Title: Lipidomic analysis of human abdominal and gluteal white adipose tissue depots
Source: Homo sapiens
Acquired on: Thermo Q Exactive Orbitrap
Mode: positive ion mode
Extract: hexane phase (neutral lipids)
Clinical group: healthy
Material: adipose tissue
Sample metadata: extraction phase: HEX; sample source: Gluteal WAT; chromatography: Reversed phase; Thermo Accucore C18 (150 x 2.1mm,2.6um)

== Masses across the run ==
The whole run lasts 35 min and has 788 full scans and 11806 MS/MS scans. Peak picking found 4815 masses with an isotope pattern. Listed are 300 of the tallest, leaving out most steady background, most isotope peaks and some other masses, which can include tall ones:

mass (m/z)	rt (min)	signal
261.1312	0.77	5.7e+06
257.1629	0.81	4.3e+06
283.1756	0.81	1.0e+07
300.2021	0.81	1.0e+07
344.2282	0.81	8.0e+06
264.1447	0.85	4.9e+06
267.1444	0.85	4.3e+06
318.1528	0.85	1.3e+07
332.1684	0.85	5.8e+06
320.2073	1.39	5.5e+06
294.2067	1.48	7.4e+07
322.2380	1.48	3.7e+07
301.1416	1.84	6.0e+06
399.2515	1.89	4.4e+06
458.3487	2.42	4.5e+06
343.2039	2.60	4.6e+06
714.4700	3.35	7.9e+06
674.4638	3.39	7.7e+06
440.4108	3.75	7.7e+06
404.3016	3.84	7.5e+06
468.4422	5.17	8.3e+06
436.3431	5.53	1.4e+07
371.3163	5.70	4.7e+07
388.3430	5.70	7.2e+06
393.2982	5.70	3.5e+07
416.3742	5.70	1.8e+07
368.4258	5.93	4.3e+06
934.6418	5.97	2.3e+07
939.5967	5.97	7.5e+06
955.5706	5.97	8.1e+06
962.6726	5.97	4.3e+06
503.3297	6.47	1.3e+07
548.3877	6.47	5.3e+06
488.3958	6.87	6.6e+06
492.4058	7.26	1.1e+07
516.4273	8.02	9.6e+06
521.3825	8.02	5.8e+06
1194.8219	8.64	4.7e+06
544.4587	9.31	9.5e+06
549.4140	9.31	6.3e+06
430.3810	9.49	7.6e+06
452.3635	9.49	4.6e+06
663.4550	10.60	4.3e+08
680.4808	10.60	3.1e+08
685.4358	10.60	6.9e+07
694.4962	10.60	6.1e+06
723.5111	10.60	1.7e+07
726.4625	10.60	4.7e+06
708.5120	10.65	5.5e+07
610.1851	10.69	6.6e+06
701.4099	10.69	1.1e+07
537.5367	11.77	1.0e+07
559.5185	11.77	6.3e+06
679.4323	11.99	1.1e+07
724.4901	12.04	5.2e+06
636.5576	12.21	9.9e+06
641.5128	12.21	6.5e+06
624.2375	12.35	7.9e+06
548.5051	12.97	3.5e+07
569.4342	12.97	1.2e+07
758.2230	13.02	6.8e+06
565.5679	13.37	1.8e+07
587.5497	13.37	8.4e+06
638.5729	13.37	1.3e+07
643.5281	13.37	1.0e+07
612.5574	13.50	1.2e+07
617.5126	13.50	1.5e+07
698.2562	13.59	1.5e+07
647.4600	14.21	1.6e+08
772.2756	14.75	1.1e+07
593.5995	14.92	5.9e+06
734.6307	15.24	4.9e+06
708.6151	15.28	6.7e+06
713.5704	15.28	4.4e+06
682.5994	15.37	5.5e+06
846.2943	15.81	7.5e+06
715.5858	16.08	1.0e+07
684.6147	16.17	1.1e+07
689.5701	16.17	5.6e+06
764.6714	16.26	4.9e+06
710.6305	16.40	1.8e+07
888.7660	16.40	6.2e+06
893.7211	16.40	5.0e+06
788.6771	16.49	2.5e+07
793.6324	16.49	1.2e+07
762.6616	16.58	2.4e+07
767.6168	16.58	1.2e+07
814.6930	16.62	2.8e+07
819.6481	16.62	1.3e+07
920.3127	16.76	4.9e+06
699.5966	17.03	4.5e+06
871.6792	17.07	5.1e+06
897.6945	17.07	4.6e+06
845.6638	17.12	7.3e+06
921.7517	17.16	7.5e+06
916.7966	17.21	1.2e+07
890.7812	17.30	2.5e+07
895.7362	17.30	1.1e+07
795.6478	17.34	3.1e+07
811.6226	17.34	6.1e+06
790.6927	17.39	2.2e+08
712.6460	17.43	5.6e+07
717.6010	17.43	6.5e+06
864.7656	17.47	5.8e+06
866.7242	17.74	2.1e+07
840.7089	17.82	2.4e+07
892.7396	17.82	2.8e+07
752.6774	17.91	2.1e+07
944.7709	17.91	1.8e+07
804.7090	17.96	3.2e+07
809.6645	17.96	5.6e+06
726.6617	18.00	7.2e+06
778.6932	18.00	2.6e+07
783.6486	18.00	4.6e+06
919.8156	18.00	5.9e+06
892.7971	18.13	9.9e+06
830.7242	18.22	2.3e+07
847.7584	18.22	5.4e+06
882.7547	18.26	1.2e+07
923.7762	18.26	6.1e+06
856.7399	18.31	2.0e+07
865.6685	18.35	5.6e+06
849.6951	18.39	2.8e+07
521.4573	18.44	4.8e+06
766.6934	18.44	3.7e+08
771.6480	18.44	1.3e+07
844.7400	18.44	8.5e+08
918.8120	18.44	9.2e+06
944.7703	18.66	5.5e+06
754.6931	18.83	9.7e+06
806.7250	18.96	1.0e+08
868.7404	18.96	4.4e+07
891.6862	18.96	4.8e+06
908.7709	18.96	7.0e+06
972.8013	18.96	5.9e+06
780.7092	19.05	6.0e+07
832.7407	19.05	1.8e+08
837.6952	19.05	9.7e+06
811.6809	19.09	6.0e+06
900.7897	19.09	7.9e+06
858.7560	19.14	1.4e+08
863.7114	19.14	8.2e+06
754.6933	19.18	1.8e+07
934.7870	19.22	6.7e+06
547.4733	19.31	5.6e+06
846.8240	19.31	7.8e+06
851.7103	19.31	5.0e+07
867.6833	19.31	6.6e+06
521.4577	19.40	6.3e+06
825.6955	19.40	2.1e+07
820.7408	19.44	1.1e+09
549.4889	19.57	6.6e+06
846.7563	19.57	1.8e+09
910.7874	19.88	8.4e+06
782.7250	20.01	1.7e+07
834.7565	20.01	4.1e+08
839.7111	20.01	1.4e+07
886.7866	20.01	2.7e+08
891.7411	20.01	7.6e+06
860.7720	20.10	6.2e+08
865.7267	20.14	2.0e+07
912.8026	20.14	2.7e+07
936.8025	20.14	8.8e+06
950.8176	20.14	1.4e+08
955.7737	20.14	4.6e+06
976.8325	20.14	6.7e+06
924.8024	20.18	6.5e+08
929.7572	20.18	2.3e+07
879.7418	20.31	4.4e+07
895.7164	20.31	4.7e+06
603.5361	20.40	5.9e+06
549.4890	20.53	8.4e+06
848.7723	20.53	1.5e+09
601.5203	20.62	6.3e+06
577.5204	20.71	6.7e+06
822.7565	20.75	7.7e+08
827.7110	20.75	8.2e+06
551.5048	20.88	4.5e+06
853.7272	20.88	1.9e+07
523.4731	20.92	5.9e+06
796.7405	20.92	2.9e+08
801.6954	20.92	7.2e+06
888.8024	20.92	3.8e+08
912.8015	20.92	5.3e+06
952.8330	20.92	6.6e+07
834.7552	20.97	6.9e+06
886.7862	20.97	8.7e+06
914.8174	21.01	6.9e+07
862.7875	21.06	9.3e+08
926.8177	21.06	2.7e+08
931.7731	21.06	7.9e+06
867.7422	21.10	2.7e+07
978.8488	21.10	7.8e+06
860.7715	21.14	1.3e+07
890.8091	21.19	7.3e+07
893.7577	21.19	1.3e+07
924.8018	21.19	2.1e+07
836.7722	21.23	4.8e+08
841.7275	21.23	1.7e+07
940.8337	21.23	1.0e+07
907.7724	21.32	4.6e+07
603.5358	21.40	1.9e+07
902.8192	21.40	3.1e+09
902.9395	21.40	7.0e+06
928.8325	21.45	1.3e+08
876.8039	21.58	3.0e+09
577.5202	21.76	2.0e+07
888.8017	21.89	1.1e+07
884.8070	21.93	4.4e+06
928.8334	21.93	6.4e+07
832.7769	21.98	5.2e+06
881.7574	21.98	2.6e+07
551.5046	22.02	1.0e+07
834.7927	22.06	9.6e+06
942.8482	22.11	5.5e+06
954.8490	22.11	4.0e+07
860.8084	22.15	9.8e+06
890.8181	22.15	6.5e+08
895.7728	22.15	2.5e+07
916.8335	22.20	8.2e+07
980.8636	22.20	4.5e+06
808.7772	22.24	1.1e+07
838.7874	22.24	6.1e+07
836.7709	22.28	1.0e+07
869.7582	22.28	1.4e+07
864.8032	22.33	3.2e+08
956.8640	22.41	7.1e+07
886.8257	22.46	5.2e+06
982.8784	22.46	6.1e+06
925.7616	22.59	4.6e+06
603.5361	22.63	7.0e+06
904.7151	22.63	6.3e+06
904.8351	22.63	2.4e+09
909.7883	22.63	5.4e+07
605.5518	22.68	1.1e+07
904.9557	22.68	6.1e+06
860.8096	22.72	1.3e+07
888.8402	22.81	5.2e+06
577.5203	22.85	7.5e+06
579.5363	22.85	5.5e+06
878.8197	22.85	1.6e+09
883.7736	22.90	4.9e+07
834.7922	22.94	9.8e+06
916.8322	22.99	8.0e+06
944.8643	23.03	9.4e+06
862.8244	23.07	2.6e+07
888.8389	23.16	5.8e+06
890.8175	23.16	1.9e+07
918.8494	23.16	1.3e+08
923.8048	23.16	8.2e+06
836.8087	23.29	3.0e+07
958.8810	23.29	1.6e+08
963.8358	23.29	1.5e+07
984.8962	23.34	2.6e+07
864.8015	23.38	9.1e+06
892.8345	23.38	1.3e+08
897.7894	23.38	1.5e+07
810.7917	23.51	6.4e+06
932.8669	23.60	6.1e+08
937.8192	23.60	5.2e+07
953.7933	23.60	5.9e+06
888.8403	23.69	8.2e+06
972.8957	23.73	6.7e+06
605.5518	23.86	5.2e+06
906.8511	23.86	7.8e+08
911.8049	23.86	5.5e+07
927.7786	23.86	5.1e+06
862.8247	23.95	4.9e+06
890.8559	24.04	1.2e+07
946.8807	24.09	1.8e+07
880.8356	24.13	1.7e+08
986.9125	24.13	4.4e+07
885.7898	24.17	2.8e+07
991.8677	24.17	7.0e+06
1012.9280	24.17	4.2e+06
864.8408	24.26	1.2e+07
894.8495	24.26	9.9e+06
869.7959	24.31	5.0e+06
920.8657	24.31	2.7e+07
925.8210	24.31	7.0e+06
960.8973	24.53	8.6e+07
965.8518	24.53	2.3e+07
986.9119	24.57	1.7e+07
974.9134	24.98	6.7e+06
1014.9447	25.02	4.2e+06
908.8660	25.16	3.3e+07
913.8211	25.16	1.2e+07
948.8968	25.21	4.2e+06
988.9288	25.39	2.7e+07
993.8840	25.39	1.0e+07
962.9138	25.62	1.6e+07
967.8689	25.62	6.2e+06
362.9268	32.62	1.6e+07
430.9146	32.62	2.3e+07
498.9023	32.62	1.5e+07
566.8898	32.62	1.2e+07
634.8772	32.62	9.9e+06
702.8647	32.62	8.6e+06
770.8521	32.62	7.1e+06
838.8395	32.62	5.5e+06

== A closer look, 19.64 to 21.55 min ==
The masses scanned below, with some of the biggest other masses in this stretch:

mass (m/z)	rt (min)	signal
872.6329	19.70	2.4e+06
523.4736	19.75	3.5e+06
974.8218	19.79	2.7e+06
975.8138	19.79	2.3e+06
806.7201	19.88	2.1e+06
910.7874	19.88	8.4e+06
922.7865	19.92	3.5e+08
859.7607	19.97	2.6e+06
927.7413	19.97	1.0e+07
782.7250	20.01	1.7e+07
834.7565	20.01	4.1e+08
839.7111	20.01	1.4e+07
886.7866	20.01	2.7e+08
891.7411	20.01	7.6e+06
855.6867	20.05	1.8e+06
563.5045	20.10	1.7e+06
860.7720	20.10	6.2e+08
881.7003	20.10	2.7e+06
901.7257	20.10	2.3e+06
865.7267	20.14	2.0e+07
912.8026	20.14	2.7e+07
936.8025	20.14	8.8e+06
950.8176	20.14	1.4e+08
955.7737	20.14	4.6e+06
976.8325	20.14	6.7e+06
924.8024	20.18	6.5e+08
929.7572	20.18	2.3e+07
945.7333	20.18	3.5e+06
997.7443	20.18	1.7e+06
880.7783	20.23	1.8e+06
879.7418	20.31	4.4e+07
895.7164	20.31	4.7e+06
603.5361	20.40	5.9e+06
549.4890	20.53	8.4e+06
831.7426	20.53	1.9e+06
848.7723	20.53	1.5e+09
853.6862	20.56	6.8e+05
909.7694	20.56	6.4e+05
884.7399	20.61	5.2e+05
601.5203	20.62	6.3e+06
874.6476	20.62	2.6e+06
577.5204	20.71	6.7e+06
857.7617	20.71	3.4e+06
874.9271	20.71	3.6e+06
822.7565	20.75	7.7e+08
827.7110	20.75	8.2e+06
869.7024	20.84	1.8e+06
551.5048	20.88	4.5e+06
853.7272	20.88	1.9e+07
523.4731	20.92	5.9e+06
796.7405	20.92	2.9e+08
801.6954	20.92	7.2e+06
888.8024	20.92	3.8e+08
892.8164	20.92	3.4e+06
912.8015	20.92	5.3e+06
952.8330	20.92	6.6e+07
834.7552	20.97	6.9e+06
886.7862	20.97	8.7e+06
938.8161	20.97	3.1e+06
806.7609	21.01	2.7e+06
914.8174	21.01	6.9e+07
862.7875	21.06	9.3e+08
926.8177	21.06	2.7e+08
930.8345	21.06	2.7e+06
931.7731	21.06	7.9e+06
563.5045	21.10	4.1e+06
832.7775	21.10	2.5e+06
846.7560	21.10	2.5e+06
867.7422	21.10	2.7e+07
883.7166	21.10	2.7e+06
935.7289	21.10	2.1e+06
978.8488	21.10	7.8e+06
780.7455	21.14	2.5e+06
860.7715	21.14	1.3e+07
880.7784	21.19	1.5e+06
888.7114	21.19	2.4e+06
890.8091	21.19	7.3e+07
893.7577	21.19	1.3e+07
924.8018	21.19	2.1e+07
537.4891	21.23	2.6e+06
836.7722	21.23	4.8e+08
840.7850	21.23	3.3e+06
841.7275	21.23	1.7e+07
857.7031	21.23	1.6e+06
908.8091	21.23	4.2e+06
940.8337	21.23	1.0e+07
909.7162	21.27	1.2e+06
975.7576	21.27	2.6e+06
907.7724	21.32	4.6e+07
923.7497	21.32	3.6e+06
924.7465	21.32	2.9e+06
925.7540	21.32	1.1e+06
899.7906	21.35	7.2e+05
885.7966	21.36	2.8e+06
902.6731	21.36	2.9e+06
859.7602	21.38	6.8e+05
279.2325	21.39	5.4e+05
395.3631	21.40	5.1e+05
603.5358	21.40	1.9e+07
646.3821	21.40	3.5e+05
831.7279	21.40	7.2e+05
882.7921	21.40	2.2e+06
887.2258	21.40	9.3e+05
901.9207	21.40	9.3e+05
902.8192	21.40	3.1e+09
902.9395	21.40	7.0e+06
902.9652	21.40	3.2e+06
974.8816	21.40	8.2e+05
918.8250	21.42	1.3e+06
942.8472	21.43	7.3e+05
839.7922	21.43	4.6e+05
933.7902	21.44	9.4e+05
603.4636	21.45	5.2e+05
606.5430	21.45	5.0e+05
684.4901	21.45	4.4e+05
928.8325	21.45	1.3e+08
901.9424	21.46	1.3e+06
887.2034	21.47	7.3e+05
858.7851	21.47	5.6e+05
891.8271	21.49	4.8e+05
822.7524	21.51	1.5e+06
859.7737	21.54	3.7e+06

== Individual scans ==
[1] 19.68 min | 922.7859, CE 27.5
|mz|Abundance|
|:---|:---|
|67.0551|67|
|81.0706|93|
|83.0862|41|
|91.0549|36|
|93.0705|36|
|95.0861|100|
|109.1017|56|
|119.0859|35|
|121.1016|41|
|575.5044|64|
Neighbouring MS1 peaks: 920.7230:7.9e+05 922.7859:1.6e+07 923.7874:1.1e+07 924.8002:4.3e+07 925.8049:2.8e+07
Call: triacylglycerol; TG 56:7; C59H100O6; [M+NH4]+. Only the total of carbons and double bonds is known.
Annotated peaks: m/z 67.0551 C5H7+ | m/z 81.0706 C6H9+ | m/z 83.0862 C6H11+ | m/z 91.0549 C7H7+ | m/z 93.0705 C7H9+ | m/z 95.0861 C7H11+ | m/z 109.1017 C8H13+ | m/z 119.0859 C9H11+ | m/z 575.5044 C37H67O4+

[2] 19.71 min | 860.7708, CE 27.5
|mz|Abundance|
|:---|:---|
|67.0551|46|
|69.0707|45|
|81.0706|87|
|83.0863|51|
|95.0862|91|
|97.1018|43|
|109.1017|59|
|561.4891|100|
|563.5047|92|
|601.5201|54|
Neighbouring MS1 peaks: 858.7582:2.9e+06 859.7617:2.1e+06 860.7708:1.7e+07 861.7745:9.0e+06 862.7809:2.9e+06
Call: Lipid: TG 51:3 (C54H98O6, [M+NH4]+).
Annotated peaks: m/z 67.0551 C5H7+ | m/z 69.0707 C5H9+ | m/z 81.0706 C6H9+ | m/z 83.0863 C6H11+ | m/z 95.0862 C7H11+ | m/z 97.1018 C7H13+ | m/z 109.1017 C8H13+ | m/z 561.4891 C36H65O4+ | m/z 563.5047 C36H67O4+ | m/z 601.5201 C39H69O4+

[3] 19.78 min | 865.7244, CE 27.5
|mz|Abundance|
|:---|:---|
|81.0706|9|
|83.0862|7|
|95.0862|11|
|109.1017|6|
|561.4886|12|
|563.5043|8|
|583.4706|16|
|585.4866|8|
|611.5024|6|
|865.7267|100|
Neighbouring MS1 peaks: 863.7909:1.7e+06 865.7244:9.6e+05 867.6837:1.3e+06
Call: Appears at about the same time as scan 2, and the two masses fit one molecule, C54H98O6, as [M+NH4]+ there and [M+Na]+ here. So this ion is probably C54H98NaO6+.
Annotated peaks: m/z 81.0706 C6H9+ | m/z 83.0862 C6H11+ | m/z 95.0862 C7H11+ | m/z 109.1017 C8H13+ | m/z 583.4706 C36H64NaO4+ | m/z 585.4866 C36H66NaO4+ | m/z 611.5024 C38H68NaO4+ | m/z 865.7267 C54H98NaO6+ precursor

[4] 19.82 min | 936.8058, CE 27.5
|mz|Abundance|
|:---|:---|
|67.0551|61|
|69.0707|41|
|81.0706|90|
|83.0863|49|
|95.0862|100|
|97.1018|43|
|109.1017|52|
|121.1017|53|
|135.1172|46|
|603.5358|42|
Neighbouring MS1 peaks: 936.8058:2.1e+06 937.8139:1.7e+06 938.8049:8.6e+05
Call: Ion formula C60H106NO6+; adduct and structure open. (p = 1.00).
Annotated peaks: m/z 67.0551 C5H7+ | m/z 69.0707 C5H9+ | m/z 81.0706 C6H9+ | m/z 83.0863 C6H11+ | m/z 95.0862 C7H11+ | m/z 97.1018 C7H13+ | m/z 109.1017 C8H13+ | m/z 603.5358 C39H71O4+

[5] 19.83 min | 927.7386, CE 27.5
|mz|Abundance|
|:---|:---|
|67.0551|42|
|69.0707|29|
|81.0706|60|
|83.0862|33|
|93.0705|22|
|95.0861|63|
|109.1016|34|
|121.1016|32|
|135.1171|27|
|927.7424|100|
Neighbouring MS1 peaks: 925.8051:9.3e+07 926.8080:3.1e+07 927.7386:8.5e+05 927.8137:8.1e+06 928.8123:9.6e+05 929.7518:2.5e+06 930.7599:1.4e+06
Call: Appears at about the same time as scan 1, and together they fit one molecule, C59H100O6, as [M+NH4]+ there and [M+Na]+ here. So this ion is probably C59H100NaO6+.
Annotated peaks: m/z 67.0551 C5H7+ | m/z 69.0707 C5H9+ | m/z 81.0706 C6H9+ | m/z 83.0862 C6H11+ | m/z 93.0705 C7H9+ | m/z 95.0861 C7H11+ | m/z 109.1016 C8H13+ | m/z 927.7424 C59H100NaO6+ precursor

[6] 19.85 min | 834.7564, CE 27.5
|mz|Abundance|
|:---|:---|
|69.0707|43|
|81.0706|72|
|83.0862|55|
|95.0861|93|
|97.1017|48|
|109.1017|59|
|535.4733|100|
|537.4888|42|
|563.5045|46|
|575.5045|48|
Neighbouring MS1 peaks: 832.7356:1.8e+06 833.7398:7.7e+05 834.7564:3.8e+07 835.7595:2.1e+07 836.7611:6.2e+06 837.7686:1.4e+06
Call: [M+NH4]+ of TG 49:2, C52H96O6 (rule-based lipid annotation).
Annotated peaks: m/z 69.0707 C5H9+ | m/z 81.0706 C6H9+ | m/z 83.0862 C6H11+ | m/z 95.0861 C7H11+ | m/z 97.1017 C7H13+ | m/z 109.1017 C8H13+ | m/z 535.4733 C34H63O4+ | m/z 537.4888 C34H65O4+ | m/z 563.5045 C36H67O4+ | m/z 575.5045 C37H67O4+

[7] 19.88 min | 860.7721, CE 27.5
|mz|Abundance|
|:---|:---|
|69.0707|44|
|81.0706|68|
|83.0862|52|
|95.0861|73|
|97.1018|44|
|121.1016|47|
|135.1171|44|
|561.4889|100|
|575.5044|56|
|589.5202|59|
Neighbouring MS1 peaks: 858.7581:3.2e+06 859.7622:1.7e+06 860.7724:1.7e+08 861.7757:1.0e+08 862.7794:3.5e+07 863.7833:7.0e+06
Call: Level 3: TG 51:3 | C54H98O6 | [M+NH4]+. Only the total of carbons and double bonds is known.
Annotated peaks: m/z 69.0707 C5H9+ | m/z 81.0706 C6H9+ | m/z 83.0862 C6H11+ | m/z 95.0861 C7H11+ | m/z 97.1018 C7H13+ | m/z 561.4889 C36H65O4+ | m/z 575.5044 C37H67O4+ | m/z 589.5202 C38H69O4+

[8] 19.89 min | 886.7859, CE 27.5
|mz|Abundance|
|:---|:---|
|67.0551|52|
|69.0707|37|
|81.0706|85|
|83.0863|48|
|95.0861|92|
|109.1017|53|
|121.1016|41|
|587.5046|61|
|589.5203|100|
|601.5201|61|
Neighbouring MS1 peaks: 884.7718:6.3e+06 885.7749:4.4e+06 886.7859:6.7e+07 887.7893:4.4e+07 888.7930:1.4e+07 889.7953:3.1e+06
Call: [M+NH4]+ of TG 53:4, C56H100O6 (rule-based lipid annotation).
Annotated peaks: m/z 67.0551 C5H7+ | m/z 69.0707 C5H9+ | m/z 81.0706 C6H9+ | m/z 83.0863 C6H11+ | m/z 95.0861 C7H11+ | m/z 109.1017 C8H13+ | m/z 587.5046 C38H67O4+ | m/z 589.5203 C38H69O4+ | m/z 601.5201 C39H69O4+

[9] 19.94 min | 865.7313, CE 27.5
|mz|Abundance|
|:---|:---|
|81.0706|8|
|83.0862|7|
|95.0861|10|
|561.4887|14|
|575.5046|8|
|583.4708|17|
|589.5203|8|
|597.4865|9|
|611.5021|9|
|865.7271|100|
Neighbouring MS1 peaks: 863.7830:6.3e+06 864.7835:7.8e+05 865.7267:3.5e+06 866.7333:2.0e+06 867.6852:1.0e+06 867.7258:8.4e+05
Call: This mass peaks at the same time as that of scan 2, and the two masses fit one molecule, C54H98O6, as [M+NH4]+ there and [M+Na]+ here. So this ion is probably C54H98NaO6+.
Annotated peaks: m/z 81.0706 C6H9+ | m/z 83.0862 C6H11+ | m/z 95.0861 C7H11+ | m/z 583.4708 C36H64NaO4+ | m/z 597.4865 C37H66NaO4+ | m/z 611.5021 C38H68NaO4+ | m/z 865.7271 C54H98NaO6+ precursor

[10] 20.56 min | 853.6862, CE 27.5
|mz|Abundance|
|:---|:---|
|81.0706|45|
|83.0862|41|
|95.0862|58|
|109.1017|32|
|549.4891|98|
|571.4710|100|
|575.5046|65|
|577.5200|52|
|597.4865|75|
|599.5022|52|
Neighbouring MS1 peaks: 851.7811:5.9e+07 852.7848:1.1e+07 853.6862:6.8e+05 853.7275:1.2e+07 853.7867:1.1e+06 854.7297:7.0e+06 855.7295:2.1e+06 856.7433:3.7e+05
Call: By mass alone: 109.1017 C8H13+, 95.0862 C7H11+, 83.0862 C6H11+, 81.0706 C6H9+. Formula: undetermined. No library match. The spectrum may be mixed.

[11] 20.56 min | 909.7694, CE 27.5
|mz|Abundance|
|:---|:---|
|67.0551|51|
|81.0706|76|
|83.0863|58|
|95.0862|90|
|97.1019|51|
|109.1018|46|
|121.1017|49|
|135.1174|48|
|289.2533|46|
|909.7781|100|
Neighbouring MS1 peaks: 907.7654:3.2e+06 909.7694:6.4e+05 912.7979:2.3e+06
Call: By mass alone: 109.1018 C8H13+, 97.1019 C7H13+, 95.0862 C7H11+, 83.0863 C6H11+, 81.0706 C6H9+, 67.0551 C5H7+. Formula: undetermined. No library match.

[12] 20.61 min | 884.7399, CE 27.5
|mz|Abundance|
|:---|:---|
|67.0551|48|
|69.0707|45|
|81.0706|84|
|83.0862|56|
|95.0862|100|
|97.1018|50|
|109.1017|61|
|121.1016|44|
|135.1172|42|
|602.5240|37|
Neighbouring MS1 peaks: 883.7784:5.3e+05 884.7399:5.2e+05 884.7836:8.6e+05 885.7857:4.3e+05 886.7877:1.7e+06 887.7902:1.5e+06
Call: By mass alone: 109.1017 C8H13+, 97.1018 C7H13+, 95.0862 C7H11+, 83.0862 C6H11+, 81.0706 C6H9+, 69.0707 C5H9+, 67.0551 C5H7+. Formula: undetermined. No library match. The spectrum may be mixed.

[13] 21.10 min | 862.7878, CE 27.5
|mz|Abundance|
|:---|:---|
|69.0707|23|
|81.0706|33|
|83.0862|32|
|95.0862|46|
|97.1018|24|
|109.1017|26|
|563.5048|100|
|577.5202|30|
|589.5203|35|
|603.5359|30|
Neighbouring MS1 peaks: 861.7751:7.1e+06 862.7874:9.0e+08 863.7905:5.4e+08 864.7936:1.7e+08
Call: Lipid: TG 51:2 (C54H100O6, [M+NH4]+).
Annotated peaks: m/z 69.0707 C5H9+ | m/z 81.0706 C6H9+ | m/z 83.0862 C6H11+ | m/z 95.0862 C7H11+ | m/z 97.1018 C7H13+ | m/z 109.1017 C8H13+ | m/z 563.5048 C36H67O4+ | m/z 577.5202 C37H69O4+ | m/z 589.5203 C38H69O4+ | m/z 603.5359 C39H71O4+

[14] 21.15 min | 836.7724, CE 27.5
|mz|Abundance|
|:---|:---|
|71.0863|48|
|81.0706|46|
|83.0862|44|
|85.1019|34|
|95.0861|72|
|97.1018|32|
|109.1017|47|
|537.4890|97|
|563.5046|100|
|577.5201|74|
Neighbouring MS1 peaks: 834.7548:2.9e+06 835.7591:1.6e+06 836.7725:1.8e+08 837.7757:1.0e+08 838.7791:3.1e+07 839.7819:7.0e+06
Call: [M+NH4]+ of TG 49:1, C52H98O6 (rule-based lipid annotation).
Annotated peaks: m/z 71.0863 C5H11+ | m/z 81.0706 C6H9+ | m/z 83.0862 C6H11+ | m/z 85.1019 C6H13+ | m/z 95.0861 C7H11+ | m/z 97.1018 C7H13+ | m/z 109.1017 C8H13+ | m/z 537.4890 C34H65O4+ | m/z 563.5046 C36H67O4+ | m/z 577.5201 C37H69O4+

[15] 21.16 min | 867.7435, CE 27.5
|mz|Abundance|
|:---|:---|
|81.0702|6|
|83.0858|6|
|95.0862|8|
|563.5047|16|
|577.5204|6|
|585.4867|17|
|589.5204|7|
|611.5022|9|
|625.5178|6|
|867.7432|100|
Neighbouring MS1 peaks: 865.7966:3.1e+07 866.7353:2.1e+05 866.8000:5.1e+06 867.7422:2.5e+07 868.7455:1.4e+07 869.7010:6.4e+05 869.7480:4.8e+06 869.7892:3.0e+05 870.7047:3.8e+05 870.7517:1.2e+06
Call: Comes out with scan 13, and together they fit one molecule, C54H100O6, as [M+NH4]+ there and [M+Na]+ here. So this ion is probably C54H100NaO6+.
Annotated peaks: m/z 81.0702 C6H9+ | m/z 83.0858 C6H11+ | m/z 95.0862 C7H11+ | m/z 585.4867 C36H66NaO4+ | m/z 611.5022 C38H68NaO4+ | m/z 625.5178 C39H70NaO4+ | m/z 867.7432 C54H100NaO6+ precursor

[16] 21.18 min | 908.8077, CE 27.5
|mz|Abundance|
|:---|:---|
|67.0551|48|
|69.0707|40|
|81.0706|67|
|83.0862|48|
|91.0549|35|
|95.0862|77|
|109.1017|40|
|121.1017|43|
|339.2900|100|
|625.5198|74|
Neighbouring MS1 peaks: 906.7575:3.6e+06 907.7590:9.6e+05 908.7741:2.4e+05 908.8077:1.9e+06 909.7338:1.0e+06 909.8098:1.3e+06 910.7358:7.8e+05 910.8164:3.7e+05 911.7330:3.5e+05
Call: Best ion formula, uncertain: C59H106NO5+. This ion alone may not settle the call. (p = 0.90).
Annotated peaks: m/z 67.0551 C5H7+ | m/z 69.0707 C5H9+ | m/z 81.0706 C6H9+ | m/z 83.0862 C6H11+ | m/z 91.0549 C7H7+ | m/z 95.0862 C7H11+ | m/z 109.1017 C8H13+ | m/z 339.2900 C21H39O3+

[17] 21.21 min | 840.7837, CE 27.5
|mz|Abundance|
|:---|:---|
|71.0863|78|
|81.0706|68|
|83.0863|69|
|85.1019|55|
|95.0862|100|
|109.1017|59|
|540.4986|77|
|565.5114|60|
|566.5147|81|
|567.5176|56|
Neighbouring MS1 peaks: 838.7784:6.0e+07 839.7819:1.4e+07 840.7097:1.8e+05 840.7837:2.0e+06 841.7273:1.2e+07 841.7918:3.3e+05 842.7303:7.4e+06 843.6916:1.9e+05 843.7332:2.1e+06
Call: By mass alone: 109.1017 C8H13+, 95.0862 C7H11+, 85.1019 C6H13+, 83.0863 C6H11+, 81.0706 C6H9+, 71.0863 C5H11+. Formula: undetermined. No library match.

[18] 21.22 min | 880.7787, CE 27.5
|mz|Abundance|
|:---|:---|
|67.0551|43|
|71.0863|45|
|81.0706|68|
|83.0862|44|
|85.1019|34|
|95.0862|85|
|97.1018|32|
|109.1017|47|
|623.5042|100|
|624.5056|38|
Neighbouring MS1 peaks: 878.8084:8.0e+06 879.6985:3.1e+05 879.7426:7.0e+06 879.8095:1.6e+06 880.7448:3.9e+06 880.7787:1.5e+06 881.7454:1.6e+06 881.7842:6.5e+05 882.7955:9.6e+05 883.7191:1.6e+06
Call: By mass alone: 109.1017 C8H13+, 97.1018 C7H13+, 95.0862 C7H11+, 85.1019 C6H13+, 83.0862 C6H11+, 81.0706 C6H9+, 71.0863 C5H11+, 67.0551 C5H7+. Formula: undetermined. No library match. The spectrum may be mixed.

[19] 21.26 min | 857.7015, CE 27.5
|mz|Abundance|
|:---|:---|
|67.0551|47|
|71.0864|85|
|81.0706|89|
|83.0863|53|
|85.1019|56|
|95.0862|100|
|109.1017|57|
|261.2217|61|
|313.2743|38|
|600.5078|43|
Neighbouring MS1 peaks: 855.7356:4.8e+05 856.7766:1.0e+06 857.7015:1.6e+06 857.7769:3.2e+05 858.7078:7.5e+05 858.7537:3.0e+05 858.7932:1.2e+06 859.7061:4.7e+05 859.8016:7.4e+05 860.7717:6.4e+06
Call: Elutes with scan 14, and the two masses fit one molecule, C52H98O6, as [M+NH4]+ there and [M+K]+ here. The ion is then C52H98KO6+.
Annotated peaks: m/z 67.0551 C5H7+ | m/z 71.0864 C5H11+ | m/z 81.0706 C6H9+ | m/z 83.0863 C6H11+ | m/z 85.1019 C6H13+ | m/z 95.0862 C7H11+ | m/z 109.1017 C8H13+ | m/z 261.2217 C18H29O+ | m/z 313.2743 C19H37O3+

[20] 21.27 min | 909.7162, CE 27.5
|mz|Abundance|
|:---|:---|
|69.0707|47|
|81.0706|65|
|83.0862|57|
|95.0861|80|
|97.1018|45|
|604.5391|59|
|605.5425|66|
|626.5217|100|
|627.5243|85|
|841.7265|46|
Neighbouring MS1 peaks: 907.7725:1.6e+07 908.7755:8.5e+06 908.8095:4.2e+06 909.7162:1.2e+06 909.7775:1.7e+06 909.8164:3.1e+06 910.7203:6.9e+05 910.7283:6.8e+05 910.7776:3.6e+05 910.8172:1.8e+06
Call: Best ion formula, uncertain: C55H98NaO8+. The call may need more than this one scan. (p = 0.65) The spectrum may be mixed.
Annotated peaks: m/z 69.0707 C5H9+ | m/z 81.0706 C6H9+ | m/z 83.0862 C6H11+ | m/z 95.0861 C7H11+ | m/z 97.1018 C7H13+ | m/z 627.5243 C37H71O7+

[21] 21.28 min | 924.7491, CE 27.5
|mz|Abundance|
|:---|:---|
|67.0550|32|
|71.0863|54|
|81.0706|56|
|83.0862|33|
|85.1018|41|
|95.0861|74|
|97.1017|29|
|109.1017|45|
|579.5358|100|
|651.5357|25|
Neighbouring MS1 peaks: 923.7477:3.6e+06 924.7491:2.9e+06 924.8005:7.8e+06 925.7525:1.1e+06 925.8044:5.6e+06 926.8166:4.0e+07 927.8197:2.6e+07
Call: By mass alone: 109.1017 C8H13+, 97.1017 C7H13+, 95.0861 C7H11+, 85.1018 C6H13+, 83.0862 C6H11+, 81.0706 C6H9+, 71.0863 C5H11+, 67.0550 C5H7+. Formula: undetermined. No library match. The spectrum may be mixed.

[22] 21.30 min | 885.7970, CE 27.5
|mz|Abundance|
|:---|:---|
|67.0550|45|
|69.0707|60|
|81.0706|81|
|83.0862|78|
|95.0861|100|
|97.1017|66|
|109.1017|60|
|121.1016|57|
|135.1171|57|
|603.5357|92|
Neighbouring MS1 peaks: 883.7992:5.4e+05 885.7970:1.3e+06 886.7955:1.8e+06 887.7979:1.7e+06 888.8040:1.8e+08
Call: By mass alone: 109.1017 C8H13+, 97.1017 C7H13+, 95.0861 C7H11+, 83.0862 C6H11+, 81.0706 C6H9+, 69.0707 C5H9+, 67.0550 C5H7+. Formula: undetermined. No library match.

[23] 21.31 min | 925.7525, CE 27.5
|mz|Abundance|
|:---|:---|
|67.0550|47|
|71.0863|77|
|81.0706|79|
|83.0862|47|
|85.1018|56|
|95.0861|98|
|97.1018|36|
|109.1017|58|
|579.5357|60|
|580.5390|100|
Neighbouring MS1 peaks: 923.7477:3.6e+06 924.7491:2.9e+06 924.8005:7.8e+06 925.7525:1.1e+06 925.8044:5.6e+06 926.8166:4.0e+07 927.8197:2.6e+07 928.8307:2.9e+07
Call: By mass alone: 109.1017 C8H13+, 97.1018 C7H13+, 95.0861 C7H11+, 85.1018 C6H13+, 83.0862 C6H11+, 81.0706 C6H9+, 71.0863 C5H11+, 67.0550 C5H7+. Formula: undetermined. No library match. The spectrum may be mixed.

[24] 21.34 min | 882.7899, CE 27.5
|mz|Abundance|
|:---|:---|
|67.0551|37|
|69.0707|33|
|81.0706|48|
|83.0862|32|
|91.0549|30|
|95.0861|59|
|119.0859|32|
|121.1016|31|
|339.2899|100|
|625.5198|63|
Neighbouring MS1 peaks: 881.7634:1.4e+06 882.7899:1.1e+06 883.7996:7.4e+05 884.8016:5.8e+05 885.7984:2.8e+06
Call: Best ion formula, uncertain: C57H104NO5+.
Annotated peaks: m/z 67.0551 C5H7+ | m/z 69.0707 C5H9+ | m/z 81.0706 C6H9+ | m/z 83.0862 C6H11+ | m/z 91.0549 C7H7+ | m/z 95.0861 C7H11+ | m/z 119.0859 C9H11+ | m/z 339.2899 C21H39O3+

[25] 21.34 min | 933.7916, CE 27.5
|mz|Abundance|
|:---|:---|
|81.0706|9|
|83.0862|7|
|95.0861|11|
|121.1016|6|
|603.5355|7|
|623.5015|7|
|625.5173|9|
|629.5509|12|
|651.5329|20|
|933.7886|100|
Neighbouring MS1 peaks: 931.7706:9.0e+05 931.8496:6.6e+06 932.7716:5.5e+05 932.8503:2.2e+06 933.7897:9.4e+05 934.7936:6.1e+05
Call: Ion formula C59H106NaO6+; adduct and structure open. (p = 0.98). Likely class: Glycerolipids. This ion alone may not settle the call.
Annotated peaks: m/z 81.0706 C6H9+ | m/z 83.0862 C6H11+ | m/z 95.0861 C7H11+ | m/z 603.5355 C37H72NaO4+ | m/z 629.5509 C39H74NaO4+ | m/z 933.7886 C59H106NaO6+ precursor

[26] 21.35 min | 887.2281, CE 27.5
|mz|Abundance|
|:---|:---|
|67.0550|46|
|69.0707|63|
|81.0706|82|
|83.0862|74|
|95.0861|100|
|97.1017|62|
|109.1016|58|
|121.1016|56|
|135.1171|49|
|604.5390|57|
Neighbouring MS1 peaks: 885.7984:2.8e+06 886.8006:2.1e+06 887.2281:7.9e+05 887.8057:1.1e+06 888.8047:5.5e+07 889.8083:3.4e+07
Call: By mass alone: 109.1016 C8H13+, 97.1017 C7H13+, 95.0861 C7H11+, 83.0862 C6H11+, 81.0706 C6H9+, 69.0707 C5H9+, 67.0550 C5H7+. Formula: undetermined. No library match. The spectrum may be mixed.

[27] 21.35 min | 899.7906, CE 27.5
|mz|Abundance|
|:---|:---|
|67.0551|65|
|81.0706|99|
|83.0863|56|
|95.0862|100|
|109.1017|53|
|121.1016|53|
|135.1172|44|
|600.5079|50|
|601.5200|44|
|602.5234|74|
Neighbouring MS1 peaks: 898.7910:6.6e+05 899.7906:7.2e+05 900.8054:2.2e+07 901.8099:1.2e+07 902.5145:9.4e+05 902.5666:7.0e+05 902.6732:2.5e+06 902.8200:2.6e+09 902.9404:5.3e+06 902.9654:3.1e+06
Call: Best ion formula, uncertain: C57H104NO6+.

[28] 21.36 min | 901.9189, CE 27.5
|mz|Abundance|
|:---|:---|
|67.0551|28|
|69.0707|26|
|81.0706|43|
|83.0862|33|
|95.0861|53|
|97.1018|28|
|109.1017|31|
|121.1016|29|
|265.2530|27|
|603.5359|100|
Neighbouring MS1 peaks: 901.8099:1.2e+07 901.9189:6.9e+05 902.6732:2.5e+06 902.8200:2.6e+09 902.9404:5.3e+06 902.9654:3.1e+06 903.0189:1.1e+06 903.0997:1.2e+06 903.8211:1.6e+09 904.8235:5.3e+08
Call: By mass alone: 109.1017 C8H13+, 97.1018 C7H13+, 95.0861 C7H11+, 83.0862 C6H11+, 81.0706 C6H9+, 69.0707 C5H9+, 67.0551 C5H7+. Formula: undetermined. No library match. The spectrum may be mixed.

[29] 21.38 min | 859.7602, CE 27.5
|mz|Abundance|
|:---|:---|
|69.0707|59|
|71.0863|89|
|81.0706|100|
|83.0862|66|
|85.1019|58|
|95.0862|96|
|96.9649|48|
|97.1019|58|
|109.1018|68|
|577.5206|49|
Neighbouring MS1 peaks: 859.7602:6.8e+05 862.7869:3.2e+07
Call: By mass alone: 109.1018 C8H13+, 97.1019 C7H13+, 95.0862 C7H11+, 85.1019 C6H13+, 83.0862 C6H11+, 81.0706 C6H9+, 71.0863 C5H11+, 69.0707 C5H9+. Formula: undetermined. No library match.

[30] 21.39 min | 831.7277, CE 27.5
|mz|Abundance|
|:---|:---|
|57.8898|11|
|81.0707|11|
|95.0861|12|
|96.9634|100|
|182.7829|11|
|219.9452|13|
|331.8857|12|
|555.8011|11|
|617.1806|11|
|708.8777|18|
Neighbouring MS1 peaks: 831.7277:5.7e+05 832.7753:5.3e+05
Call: By mass alone: 95.0861 C7H11+, 81.0707 C6H9+. Formula: undetermined. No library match.

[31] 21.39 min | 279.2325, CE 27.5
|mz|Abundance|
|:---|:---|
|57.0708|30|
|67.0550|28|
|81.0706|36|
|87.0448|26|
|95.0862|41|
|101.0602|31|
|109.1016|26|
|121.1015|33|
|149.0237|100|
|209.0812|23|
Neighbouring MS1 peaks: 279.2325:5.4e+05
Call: Ion formula C18H31O2+; adduct and structure open. (p = 1.00).
Annotated peaks: m/z 57.0708 C4H9+ | m/z 67.0550 C5H7+ | m/z 81.0706 C6H9+ | m/z 87.0448 C4H7O2+ | m/z 95.0862 C7H11+ | m/z 101.0602 C5H9O2+ | m/z 109.1016 C8H13+

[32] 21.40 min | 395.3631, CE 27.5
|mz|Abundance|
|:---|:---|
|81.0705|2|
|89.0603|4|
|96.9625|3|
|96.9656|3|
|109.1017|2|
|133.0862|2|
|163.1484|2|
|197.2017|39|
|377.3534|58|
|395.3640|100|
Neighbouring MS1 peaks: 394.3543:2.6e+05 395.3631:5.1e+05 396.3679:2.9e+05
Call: Best ion formula, uncertain: C24H47N2O2+. (p = 0.78).
Annotated peaks: m/z 197.2017 C12H25N2+ | m/z 377.3534 C24H45N2O+ | m/z 395.3640 C24H47N2O2+ precursor
Structure candidates for C24H46N2O2 [M+H]+, most likely first: 1,14-diazacyclohexacosane-2,15-dione, O=C1CCCCCCCCCCCNC(=O)CCCCCCCCCCCN1 0.35 | not listed 0.65

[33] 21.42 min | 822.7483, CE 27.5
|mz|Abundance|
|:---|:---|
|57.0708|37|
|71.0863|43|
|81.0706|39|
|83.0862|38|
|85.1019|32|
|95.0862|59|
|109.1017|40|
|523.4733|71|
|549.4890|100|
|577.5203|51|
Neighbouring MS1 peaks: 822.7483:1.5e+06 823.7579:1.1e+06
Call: Best ion formula, uncertain: C51H98NO6+.

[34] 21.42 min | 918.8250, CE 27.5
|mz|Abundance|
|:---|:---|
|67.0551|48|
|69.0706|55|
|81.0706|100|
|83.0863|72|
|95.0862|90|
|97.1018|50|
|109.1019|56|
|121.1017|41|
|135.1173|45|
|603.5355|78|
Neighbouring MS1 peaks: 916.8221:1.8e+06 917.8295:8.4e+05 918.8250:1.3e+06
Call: By mass alone: 109.1019 C8H13+, 97.1018 C7H13+, 95.0862 C7H11+, 83.0863 C6H11+, 81.0706 C6H9+, 69.0706 C5H9+, 67.0551 C5H7+. Formula: undetermined. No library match.

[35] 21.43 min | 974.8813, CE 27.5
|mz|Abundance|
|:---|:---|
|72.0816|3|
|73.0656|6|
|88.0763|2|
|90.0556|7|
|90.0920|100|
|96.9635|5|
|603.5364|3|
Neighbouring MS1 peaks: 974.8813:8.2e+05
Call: By mass alone: 90.0920 C4H12NO+, 90.0556 C3H8NO2+, 73.0656 C4H9O+. Formula: undetermined. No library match.

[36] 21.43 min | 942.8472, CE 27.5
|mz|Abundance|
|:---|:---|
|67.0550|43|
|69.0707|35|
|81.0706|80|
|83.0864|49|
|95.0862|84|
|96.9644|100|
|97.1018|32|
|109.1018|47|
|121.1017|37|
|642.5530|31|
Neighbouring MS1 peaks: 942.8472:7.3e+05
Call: Best ion formula, uncertain: C60H112NO6+. (p = 0.80).
Annotated peaks: m/z 67.0550 C5H7+ | m/z 69.0707 C5H9+ | m/z 81.0706 C6H9+ | m/z 83.0864 C6H11+ | m/z 95.0862 C7H11+ | m/z 97.1018 C7H13+ | m/z 109.1018 C8H13+

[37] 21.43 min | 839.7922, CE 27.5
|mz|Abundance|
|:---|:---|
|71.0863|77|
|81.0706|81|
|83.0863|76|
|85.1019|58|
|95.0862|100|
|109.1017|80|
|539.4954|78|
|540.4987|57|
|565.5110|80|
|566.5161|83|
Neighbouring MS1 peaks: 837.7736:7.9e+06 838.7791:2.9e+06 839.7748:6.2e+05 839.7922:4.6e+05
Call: By mass alone: 109.1017 C8H13+, 95.0862 C7H11+, 85.1019 C6H13+, 83.0863 C6H11+, 81.0706 C6H9+, 71.0863 C5H11+. Formula: undetermined. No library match. The spectrum may be mixed.

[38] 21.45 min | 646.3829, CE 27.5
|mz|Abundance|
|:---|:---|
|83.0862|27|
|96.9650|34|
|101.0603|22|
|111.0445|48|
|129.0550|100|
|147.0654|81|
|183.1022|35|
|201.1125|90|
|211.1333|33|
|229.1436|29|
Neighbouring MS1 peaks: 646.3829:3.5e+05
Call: Best ion formula, uncertain: C32H56NO12+. (p = 0.72).
Annotated peaks: m/z 83.0862 C6H11+ | m/z 101.0603 C5H9O2+ | m/z 111.0445 C6H7O2+ | m/z 129.0550 C6H9O3+ | m/z 147.0654 C6H11O4+ | m/z 183.1022 C10H15O3+ | m/z 201.1125 C10H17O4+ | m/z 211.1333 C12H19O3+ | m/z 229.1436 C12H21O4+
Structure candidates for C32H52O12 [M+NH4]+, most likely first: O=C1CCCCCCC(=O)OCCCCOC(=O)CCCCC(=O)OCCCCOC(=O)CCCCC(=O)OCCCCO1 (in silico) 0.06 | O=C1CCCCC(=O)OCCCCOC(=O)CCCCC(=O)OCCCCOC(=O)CCCCC(=O)OCCCCCCO1 (in silico) 0.05 | not listed 0.89

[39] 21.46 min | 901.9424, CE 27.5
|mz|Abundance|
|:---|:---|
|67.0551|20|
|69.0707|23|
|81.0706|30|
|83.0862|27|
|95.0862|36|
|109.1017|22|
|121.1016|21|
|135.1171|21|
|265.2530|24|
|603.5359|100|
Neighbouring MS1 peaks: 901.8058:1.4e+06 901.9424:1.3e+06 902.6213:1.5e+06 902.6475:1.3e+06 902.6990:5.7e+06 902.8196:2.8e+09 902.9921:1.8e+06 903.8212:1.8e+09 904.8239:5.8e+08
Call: By mass alone: 109.1017 C8H13+, 95.0862 C7H11+, 83.0862 C6H11+, 81.0706 C6H9+, 69.0707 C5H9+, 67.0551 C5H7+. Formula: undetermined. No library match. The spectrum may be mixed.

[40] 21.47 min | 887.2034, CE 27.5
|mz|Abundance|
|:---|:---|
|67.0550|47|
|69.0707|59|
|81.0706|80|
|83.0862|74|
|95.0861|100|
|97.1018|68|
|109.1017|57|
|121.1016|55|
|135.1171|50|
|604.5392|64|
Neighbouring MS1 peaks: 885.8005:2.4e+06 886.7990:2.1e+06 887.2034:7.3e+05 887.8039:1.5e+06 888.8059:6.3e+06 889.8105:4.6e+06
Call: By mass alone: 109.1017 C8H13+, 97.1018 C7H13+, 95.0861 C7H11+, 83.0862 C6H11+, 81.0706 C6H9+, 69.0707 C5H9+, 67.0550 C5H7+. Formula: undetermined. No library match. The spectrum may be mixed.

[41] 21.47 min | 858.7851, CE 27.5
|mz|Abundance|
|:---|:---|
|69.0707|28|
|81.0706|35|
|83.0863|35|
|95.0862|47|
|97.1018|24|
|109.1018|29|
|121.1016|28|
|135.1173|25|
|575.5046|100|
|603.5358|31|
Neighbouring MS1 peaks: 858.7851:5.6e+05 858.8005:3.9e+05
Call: By mass alone: 109.1018 C8H13+, 97.1018 C7H13+, 95.0862 C7H11+, 83.0863 C6H11+, 81.0706 C6H9+, 69.0707 C5H9+. Formula: undetermined. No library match.

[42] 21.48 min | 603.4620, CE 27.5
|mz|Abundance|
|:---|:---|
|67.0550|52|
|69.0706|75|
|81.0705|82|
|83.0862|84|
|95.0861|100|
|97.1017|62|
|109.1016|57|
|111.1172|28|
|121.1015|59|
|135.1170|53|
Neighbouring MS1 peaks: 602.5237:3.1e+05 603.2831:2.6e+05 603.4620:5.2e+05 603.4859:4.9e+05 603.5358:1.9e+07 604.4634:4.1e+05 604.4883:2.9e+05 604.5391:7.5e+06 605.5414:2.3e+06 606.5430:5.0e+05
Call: Candidate ion formulas, none certain: C37H63O6+, score 0.54. Top candidate: [M+H]+ of C37H62O6. If C37H63O6+: fragment formulas: 111.1172 C8H15+, 109.1016 C8H13+, 97.1017 C7H13+, 95.0861 C7H11+, 83.0862 C6H11+, 81.0705 C6H9+, 69.0706 C5H9+, 67.0550 C5H7+. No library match. The spectrum may be mixed.

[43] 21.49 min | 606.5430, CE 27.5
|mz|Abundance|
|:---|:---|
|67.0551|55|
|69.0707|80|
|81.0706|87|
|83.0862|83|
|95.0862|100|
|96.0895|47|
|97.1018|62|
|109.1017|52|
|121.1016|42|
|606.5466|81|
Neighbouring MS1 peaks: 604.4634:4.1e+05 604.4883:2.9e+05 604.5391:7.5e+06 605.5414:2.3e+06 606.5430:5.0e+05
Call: By mass alone: 109.1017 C8H13+, 97.1018 C7H13+, 95.0862 C7H11+, 83.0862 C6H11+, 81.0706 C6H9+, 69.0707 C5H9+, 67.0551 C5H7+. Formula: undetermined. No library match.

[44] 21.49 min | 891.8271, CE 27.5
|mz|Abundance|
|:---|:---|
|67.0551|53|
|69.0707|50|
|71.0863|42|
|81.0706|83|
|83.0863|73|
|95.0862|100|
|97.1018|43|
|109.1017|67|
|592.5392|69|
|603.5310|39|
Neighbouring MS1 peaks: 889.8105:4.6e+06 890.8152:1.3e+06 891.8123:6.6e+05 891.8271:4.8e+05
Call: By mass alone: 109.1017 C8H13+, 97.1018 C7H13+, 95.0862 C7H11+, 83.0863 C6H11+, 81.0706 C6H9+, 71.0863 C5H11+, 69.0707 C5H9+, 67.0551 C5H7+. Formula: undetermined. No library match. The spectrum may be mixed.

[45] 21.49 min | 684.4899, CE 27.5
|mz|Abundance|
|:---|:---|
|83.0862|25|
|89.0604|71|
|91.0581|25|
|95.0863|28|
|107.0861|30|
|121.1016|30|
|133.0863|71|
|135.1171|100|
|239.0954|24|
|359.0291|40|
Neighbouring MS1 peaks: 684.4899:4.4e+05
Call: Best ion formula, uncertain: C34H70NO12+. A better scan would help confirm this. (p = 0.69).
Annotated peaks: m/z 83.0862 C6H11+ | m/z 89.0604 C4H9O2+ | m/z 95.0863 C7H11+ | m/z 107.0861 C8H11+ | m/z 133.0863 C6H13O3+ | m/z 239.0954 C15H13NO2+•

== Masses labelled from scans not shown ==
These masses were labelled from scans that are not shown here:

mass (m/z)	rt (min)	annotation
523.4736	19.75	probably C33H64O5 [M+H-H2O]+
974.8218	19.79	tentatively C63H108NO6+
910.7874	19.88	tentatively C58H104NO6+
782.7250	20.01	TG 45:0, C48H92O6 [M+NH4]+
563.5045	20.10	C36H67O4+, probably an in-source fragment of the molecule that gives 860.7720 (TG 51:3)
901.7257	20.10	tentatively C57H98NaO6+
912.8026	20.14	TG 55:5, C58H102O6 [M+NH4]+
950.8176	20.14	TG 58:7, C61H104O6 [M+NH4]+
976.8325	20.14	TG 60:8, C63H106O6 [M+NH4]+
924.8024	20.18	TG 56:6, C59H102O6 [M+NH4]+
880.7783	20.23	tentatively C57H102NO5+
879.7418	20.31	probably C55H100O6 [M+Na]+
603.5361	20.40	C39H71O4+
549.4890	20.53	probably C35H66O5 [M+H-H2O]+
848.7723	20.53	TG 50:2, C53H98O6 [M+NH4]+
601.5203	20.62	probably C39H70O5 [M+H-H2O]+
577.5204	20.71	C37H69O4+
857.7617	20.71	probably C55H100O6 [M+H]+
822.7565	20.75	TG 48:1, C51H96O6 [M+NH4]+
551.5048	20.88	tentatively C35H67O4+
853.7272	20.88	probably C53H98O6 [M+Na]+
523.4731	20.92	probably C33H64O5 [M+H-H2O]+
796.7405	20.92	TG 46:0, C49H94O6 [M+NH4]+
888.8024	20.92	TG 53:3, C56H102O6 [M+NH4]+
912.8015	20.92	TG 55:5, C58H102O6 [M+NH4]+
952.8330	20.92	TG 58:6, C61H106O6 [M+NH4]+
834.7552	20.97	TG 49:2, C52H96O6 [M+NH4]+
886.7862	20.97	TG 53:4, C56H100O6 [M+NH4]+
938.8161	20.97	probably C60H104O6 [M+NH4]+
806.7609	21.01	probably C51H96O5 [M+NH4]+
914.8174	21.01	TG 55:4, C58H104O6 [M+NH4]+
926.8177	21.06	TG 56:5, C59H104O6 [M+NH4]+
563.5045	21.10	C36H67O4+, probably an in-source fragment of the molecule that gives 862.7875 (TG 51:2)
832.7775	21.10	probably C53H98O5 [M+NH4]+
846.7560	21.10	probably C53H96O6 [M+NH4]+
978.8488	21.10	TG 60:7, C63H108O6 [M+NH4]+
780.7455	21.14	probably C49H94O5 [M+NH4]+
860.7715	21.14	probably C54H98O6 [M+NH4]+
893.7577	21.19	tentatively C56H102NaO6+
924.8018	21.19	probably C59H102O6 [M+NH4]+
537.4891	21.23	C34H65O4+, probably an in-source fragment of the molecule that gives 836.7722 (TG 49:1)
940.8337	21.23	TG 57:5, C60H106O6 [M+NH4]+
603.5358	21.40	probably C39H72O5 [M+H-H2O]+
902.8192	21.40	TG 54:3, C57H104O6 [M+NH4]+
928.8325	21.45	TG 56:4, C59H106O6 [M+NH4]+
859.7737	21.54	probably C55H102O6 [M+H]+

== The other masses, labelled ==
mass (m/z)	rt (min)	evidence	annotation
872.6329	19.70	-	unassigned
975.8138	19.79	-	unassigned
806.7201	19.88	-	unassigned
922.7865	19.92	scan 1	TG 56:7, C59H100O6 [M+NH4]+
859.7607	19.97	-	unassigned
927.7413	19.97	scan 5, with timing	probably [M+Na]+ of the molecule that gives 922.7865 (TG 56:7)
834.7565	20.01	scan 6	TG 49:2, C52H96O6 [M+NH4]+
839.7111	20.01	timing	probably [M+Na]+ of the molecule that gives 834.7565 (TG 49:2)
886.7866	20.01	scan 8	TG 53:4, C56H100O6 [M+NH4]+
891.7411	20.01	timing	probably [M+Na]+ of the molecule that gives 886.7866 (TG 53:4)
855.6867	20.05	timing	probably [M+K]+ of the molecule that gives 834.7565 (TG 49:2)
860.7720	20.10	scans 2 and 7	TG 51:3, C54H98O6 [M+NH4]+
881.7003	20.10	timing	probably [M+K]+ of the molecule that gives 860.7720 (TG 51:3)
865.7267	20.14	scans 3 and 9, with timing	probably [M+Na]+ of the molecule that gives 860.7720 (TG 51:3)
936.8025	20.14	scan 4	C60H106NO6+
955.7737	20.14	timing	probably [M+Na]+ of the molecule that gives 950.8176 (TG 58:7)
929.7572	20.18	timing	probably [M+Na]+ of the molecule that gives 924.8024 (TG 56:6)
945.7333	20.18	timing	probably [M+K]+ of the molecule that gives 924.8024 (TG 56:6)
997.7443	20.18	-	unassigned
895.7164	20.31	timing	probably [M+K]+ of the molecule that gives 879.7418 (C55H100O6)
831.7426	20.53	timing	probably [M+H]+ of the molecule that gives 848.7723 (TG 50:2)
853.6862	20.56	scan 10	unassigned
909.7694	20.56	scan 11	unassigned
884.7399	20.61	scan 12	unassigned
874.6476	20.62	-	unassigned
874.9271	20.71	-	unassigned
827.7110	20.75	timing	probably [M+Na]+ of the molecule that gives 822.7565 (TG 48:1)
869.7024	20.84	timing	probably [M+K]+ of the molecule that gives 853.7272 (C53H98O6)
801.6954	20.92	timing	probably [M+Na]+ of the molecule that gives 796.7405 (TG 46:0)
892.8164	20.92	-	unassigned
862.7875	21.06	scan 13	TG 51:2, C54H100O6 [M+NH4]+
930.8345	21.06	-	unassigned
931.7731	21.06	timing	probably [M+Na]+ of the molecule that gives 926.8177 (TG 56:5)
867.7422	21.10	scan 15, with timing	probably [M+Na]+ of the molecule that gives 862.7875 (TG 51:2)
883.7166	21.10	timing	probably [M+K]+ of the molecule that gives 862.7875 (TG 51:2)
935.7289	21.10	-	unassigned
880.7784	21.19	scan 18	unassigned
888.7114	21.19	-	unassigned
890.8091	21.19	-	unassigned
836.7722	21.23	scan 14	TG 49:1, C52H98O6 [M+NH4]+
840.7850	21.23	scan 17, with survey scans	probably an isotope peak of 836.7722
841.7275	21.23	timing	probably [M+Na]+ of the molecule that gives 836.7722 (TG 49:1)
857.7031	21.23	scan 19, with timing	probably [M+K]+ of the molecule that gives 836.7722 (TG 49:1)
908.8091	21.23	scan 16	tentatively C59H106NO5+
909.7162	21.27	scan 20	tentatively C55H98NaO8+ (the spectrum may be mixed)
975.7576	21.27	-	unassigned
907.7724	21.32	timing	probably [M+Na]+ of the molecule that gives 902.8192 (TG 54:3)
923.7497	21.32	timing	probably [M+K]+ of the molecule that gives 902.8192 (TG 54:3)
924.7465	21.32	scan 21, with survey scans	probably an isotope peak of 923.7497
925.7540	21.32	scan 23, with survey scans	probably an isotope peak of 923.7497
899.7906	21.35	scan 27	perhaps an isotope peak of C57H104NO6+
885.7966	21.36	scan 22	unassigned
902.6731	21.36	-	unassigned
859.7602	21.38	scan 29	unassigned
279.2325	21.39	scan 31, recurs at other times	C18H31O2+ (perhaps background, or a peak's tail)
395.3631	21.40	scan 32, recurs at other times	tentatively C24H47N2O2+ (perhaps background, or a peak's tail)
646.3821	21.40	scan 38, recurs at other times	tentatively C32H56NO12+ (perhaps background, or a peak's tail)
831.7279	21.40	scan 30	unassigned
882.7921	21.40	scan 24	tentatively C57H104NO5+
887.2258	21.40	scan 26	unassigned
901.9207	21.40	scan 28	unassigned
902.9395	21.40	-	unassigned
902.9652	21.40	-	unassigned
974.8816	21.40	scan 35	unassigned
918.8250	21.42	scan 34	unassigned
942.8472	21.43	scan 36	tentatively C60H112NO6+
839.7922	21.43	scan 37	unassigned
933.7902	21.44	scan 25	probably C59H106NaO6+
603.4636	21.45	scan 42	unassigned
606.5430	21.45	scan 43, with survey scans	probably an isotope peak of 603.5358
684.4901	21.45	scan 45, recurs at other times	tentatively C34H70NO12+ (perhaps background, or a peak's tail)
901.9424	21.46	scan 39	unassigned
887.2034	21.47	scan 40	unassigned
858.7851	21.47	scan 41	unassigned
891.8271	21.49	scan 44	unassigned
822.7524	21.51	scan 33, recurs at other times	perhaps an isotope peak of C51H98NO6+ (perhaps background, or a peak's tail)

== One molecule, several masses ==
- At 19.92 min, 2 masses probably come from one molecule, TG 56:7 (C59H100O6): 922.7865 [M+NH4]+ and 927.7413 [M+Na]+.
- At 20.01 min, 3 masses probably come from one molecule, TG 49:2 (C52H96O6): 834.7565 [M+NH4]+, 839.7111 [M+Na]+ and 855.6867 [M+K]+.
- At 20.01 min, 2 masses probably come from one molecule, TG 53:4 (C56H100O6): 886.7866 [M+NH4]+ and 891.7411 [M+Na]+.
- At 20.10 min, 4 masses probably come from one molecule, TG 51:3 (C54H98O6): 860.7720 [M+NH4]+, 865.7267 [M+Na]+, 881.7003 [M+K]+ and 563.5045 fragment.
- At 20.14 min, 2 masses probably come from one molecule, TG 58:7 (C61H104O6): 950.8176 [M+NH4]+ and 955.7737 [M+Na]+.
- At 20.18 min, 3 masses probably come from one molecule, TG 56:6 (C59H102O6): 924.8024 [M+NH4]+, 929.7572 [M+Na]+ and 945.7333 [M+K]+.
- At 20.31 min, 2 masses probably come from one molecule, C55H100O6: 879.7418 [M+Na]+ and 895.7164 [M+K]+.
- At 20.53 min, 2 masses probably come from one molecule, TG 50:2 (C53H98O6): 848.7723 [M+NH4]+ and 831.7426 [M+H]+.
- At 20.75 min, 2 masses probably come from one molecule, TG 48:1 (C51H96O6): 822.7565 [M+NH4]+ and 827.7110 [M+Na]+.
- At 20.88 min, 2 masses probably come from one molecule, C53H98O6: 853.7272 [M+Na]+ and 869.7024 [M+K]+.
- At 20.92 min, 2 masses probably come from one molecule, TG 46:0 (C49H94O6): 796.7405 [M+NH4]+ and 801.6954 [M+Na]+.
- At 21.06 min, 4 masses probably come from one molecule, TG 51:2 (C54H100O6): 862.7875 [M+NH4]+, 867.7422 [M+Na]+, 883.7166 [M+K]+ and 563.5045 fragment.
- At 21.06 min, 2 masses probably come from one molecule, TG 56:5 (C59H104O6): 926.8177 [M+NH4]+ and 931.7731 [M+Na]+.
- At 21.23 min, 4 masses probably come from one molecule, TG 49:1 (C52H98O6): 836.7722 [M+NH4]+, 841.7275 [M+Na]+, 857.7031 [M+K]+ and 537.4891 fragment.
- At 21.40 min, 3 masses probably come from one molecule, TG 54:3 (C57H104O6): 902.8192 [M+NH4]+, 907.7724 [M+Na]+ and 923.7497 [M+K]+.